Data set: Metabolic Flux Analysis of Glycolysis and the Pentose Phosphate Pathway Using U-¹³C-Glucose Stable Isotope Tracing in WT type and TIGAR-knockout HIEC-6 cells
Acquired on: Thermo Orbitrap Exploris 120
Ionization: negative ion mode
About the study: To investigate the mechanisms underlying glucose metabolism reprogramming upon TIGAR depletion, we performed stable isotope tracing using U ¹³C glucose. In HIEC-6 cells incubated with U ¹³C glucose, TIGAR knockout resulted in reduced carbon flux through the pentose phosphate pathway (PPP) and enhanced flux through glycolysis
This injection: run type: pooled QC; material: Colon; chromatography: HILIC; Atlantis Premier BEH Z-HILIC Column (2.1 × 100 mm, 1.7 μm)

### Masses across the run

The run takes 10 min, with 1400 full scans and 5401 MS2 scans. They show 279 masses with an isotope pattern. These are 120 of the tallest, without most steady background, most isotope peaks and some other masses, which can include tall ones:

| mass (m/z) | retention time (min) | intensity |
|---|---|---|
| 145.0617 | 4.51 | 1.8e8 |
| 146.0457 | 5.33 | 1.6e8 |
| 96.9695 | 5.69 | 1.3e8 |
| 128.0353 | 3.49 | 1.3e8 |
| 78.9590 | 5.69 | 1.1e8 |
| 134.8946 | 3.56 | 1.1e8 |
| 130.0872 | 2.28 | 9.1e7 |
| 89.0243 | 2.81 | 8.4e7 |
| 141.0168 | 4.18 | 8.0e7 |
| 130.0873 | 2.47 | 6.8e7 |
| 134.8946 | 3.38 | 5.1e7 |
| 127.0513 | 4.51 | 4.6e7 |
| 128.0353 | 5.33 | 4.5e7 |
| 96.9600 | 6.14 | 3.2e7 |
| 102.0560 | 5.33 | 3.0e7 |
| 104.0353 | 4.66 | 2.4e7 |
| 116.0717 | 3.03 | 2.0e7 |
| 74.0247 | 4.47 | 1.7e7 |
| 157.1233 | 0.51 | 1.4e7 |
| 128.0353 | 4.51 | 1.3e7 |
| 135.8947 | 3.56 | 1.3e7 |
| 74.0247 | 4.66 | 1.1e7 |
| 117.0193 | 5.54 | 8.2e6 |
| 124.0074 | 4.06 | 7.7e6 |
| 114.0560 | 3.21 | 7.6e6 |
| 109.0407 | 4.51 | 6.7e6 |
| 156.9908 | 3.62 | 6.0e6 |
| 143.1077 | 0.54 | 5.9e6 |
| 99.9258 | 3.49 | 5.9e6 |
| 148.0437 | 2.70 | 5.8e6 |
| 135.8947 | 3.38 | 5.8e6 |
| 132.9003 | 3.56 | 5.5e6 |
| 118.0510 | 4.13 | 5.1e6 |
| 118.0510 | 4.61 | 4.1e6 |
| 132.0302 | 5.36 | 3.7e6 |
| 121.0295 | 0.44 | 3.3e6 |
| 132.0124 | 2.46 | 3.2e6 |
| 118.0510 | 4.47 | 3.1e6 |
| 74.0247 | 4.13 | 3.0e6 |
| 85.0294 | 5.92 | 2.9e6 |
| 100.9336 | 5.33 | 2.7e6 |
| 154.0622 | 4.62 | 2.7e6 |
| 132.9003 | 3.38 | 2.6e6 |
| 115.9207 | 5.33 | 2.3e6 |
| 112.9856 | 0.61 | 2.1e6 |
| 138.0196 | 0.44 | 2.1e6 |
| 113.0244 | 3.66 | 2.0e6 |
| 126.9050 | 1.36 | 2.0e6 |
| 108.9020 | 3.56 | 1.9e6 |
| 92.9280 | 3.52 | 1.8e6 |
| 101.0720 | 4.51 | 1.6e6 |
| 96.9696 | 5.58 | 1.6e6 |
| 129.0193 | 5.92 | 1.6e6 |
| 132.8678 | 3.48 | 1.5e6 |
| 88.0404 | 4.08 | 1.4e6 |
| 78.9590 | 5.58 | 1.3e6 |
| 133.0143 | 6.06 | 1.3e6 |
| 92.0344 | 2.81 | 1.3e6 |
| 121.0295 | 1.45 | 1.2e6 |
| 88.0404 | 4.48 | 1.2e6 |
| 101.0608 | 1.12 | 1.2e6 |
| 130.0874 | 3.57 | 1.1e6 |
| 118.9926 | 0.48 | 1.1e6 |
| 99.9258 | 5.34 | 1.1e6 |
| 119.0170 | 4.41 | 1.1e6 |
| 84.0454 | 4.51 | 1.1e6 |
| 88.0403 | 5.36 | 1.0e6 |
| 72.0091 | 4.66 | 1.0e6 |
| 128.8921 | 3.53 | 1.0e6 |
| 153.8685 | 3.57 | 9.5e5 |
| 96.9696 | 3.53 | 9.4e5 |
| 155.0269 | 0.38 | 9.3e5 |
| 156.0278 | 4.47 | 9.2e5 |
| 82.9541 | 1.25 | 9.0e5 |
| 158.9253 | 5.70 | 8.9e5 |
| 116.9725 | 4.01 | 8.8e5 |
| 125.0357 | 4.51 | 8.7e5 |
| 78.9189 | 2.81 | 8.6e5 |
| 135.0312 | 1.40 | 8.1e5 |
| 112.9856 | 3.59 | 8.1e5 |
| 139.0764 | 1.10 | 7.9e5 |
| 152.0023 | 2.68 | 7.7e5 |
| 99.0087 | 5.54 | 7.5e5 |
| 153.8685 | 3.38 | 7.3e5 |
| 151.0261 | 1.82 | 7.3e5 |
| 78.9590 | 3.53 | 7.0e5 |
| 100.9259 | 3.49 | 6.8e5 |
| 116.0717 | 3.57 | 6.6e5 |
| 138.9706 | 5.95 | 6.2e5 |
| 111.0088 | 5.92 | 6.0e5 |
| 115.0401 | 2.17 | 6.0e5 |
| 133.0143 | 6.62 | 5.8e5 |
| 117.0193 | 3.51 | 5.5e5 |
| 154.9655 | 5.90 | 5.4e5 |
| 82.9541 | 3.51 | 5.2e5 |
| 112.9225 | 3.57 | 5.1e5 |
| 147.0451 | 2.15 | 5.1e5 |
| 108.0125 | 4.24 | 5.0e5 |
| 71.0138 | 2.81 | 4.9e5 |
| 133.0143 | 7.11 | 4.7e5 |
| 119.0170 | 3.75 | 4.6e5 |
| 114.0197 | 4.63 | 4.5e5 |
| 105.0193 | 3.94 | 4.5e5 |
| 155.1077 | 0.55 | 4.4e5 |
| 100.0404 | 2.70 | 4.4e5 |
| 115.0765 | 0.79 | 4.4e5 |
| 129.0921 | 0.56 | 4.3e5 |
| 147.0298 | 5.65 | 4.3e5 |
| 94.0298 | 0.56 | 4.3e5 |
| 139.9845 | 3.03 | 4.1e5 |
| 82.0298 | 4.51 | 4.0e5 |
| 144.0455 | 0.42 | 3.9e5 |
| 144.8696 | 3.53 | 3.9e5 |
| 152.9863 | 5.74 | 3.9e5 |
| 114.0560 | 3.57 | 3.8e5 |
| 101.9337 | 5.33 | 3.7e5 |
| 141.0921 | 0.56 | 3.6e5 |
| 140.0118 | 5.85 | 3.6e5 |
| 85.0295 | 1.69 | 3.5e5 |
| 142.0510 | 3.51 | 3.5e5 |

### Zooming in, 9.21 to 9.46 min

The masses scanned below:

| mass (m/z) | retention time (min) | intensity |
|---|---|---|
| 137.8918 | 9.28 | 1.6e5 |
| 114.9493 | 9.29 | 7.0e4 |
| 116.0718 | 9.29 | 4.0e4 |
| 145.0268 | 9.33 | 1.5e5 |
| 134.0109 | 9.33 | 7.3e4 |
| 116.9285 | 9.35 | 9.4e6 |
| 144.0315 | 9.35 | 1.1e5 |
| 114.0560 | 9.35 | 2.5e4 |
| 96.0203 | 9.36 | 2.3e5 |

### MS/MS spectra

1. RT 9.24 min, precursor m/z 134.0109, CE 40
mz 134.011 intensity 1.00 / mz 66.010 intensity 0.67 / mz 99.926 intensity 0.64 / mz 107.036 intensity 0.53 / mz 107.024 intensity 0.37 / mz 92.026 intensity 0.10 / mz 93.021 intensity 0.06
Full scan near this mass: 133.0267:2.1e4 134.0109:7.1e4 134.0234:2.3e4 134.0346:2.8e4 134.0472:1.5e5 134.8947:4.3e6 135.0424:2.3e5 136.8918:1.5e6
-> Not annotated. The spectrum may be mixed.

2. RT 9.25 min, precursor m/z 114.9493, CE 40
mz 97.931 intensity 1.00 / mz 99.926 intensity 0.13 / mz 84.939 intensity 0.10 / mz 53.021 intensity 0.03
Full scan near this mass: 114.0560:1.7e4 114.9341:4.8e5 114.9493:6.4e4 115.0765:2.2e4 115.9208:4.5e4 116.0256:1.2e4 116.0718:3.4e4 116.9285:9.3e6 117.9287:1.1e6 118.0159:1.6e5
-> Likely inorganic or metal-containing ion. (p = 0.80) The spectrum may be mixed.

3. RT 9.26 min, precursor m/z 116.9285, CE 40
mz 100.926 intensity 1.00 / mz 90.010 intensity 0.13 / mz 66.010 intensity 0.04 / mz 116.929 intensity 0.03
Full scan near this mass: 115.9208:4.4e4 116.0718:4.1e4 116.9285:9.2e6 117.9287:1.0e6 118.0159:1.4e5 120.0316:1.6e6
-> Likely inorganic or metal-containing ion. This scan alone may not settle the call. (p = 0.77)

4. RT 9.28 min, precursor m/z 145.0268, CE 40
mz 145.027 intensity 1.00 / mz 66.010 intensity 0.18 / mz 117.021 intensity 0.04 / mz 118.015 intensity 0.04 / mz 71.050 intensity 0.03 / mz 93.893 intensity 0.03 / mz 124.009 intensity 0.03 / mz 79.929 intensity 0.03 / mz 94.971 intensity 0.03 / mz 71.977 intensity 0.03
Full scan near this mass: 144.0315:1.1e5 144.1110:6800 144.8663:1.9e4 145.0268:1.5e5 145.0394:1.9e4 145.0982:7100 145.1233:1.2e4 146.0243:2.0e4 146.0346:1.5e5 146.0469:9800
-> Losses from the precursor: HCN to 118.015.

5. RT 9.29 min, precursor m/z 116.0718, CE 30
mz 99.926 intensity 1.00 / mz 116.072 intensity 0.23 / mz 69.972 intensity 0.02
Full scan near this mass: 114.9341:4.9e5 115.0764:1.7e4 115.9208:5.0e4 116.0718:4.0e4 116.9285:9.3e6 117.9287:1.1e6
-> Ion formula probably C5H10NO2-. This scan alone may not settle the call. Much of the strong signal is not assigned to this ion. The spectrum may be mixed.

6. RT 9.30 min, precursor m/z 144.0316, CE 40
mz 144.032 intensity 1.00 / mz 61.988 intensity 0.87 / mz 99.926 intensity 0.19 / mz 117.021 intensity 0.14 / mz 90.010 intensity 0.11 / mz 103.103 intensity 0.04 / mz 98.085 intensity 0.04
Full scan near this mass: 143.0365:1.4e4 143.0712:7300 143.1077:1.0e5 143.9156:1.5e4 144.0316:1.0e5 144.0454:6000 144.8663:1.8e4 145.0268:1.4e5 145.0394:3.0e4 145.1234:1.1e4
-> Ion formula probably C6H2N5-.

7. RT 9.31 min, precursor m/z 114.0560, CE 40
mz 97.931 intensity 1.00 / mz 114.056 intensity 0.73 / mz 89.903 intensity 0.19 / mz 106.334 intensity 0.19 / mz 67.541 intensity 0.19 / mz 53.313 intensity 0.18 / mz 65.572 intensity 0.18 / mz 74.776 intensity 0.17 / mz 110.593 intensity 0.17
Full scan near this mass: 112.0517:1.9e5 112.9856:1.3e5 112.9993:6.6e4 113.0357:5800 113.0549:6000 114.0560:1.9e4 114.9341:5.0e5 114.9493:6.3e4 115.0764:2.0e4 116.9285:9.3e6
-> Ion formula probably C5H8NO2-. This scan alone may not settle the call. Much of the strong signal is not assigned to this ion.

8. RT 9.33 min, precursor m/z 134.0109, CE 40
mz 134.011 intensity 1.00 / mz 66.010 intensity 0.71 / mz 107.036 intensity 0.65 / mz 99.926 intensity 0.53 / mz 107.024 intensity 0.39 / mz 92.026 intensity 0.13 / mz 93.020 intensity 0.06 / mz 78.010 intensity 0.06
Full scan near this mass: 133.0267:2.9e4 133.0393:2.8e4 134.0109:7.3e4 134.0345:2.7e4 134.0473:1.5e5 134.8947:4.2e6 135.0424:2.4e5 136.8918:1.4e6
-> Unknown. The spectrum may be mixed.

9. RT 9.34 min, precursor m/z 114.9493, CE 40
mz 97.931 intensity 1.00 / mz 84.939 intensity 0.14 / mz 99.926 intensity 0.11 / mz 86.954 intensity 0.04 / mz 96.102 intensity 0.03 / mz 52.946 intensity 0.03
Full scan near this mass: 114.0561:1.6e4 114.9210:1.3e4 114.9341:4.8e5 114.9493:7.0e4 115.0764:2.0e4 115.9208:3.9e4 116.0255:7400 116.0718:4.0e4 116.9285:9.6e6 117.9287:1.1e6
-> Likely inorganic or metal-containing ion. (p = 0.80) The spectrum may be mixed.

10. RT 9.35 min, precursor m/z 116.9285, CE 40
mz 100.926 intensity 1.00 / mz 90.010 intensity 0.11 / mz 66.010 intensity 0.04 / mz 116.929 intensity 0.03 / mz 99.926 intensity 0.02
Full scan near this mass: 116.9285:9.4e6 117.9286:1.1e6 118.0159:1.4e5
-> Likely inorganic or metal-containing ion. (p = 0.80)

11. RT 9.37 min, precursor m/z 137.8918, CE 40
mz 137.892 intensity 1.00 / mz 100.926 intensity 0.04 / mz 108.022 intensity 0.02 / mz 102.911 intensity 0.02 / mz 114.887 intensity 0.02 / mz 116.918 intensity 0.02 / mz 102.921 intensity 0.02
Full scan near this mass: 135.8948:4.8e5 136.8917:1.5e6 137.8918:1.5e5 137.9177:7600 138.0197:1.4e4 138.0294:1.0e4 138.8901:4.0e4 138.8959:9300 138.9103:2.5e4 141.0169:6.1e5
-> Likely inorganic or metal-containing ion. (p = 0.65)

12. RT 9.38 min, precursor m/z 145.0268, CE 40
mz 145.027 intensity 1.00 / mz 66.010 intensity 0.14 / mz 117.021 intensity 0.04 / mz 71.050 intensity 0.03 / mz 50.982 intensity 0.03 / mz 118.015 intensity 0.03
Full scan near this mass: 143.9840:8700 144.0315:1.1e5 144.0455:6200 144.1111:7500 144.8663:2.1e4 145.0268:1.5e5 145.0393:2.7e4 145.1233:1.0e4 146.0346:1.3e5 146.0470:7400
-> Ion C5HN6-, likely [M-H]- of C5H2N6; structure open.

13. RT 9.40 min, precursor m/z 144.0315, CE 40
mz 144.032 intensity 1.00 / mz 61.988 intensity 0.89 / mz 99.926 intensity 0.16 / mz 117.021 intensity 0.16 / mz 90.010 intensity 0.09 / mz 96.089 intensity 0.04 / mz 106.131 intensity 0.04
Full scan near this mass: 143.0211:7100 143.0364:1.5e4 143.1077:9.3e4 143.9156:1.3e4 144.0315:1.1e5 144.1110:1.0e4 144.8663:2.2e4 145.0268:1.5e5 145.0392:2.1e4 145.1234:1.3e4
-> Ion formula probably C6H2N5-.

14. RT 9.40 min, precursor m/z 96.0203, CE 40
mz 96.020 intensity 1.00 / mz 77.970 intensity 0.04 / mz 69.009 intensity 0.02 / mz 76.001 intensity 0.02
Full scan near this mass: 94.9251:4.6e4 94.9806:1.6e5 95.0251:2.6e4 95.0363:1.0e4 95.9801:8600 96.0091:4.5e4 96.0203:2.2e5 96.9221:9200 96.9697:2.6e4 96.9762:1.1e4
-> Ion formula probably C3H2N3O-.

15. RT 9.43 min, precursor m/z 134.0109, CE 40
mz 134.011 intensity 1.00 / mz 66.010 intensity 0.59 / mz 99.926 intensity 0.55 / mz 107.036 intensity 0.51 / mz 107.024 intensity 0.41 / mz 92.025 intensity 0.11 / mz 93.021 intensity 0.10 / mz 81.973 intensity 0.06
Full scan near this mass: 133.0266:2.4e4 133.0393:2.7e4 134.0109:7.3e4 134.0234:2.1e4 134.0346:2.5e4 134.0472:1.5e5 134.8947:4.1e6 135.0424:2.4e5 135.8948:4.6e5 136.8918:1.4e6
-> Unassigned. The spectrum may be mixed.

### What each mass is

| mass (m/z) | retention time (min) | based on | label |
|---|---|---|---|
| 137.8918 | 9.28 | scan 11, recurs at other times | probably an inorganic or metal-containing ion (perhaps background, or a peak's tail) |
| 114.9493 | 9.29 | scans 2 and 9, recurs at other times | probably an inorganic or metal-containing ion (perhaps background, or a peak's tail) |
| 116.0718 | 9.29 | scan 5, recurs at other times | tentatively C5H10NO2- (the spectrum may be mixed) (perhaps background, or a peak's tail) |
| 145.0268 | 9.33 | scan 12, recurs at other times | probably C5H2N6 [M-H]- (perhaps background, or a peak's tail) |
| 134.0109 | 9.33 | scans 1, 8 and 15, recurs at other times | unlabelled (perhaps background, or a peak's tail) |
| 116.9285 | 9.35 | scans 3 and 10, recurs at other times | probably an inorganic or metal-containing ion (perhaps background, or a peak's tail) |
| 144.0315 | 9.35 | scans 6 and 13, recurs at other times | tentatively C6H2N5- (perhaps background, or a peak's tail) |
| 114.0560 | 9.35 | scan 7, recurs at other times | tentatively C5H8NO2- (the spectrum may be mixed) (perhaps background, or a peak's tail) |
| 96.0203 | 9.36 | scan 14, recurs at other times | tentatively C3H2N3O- (perhaps background, or a peak's tail) |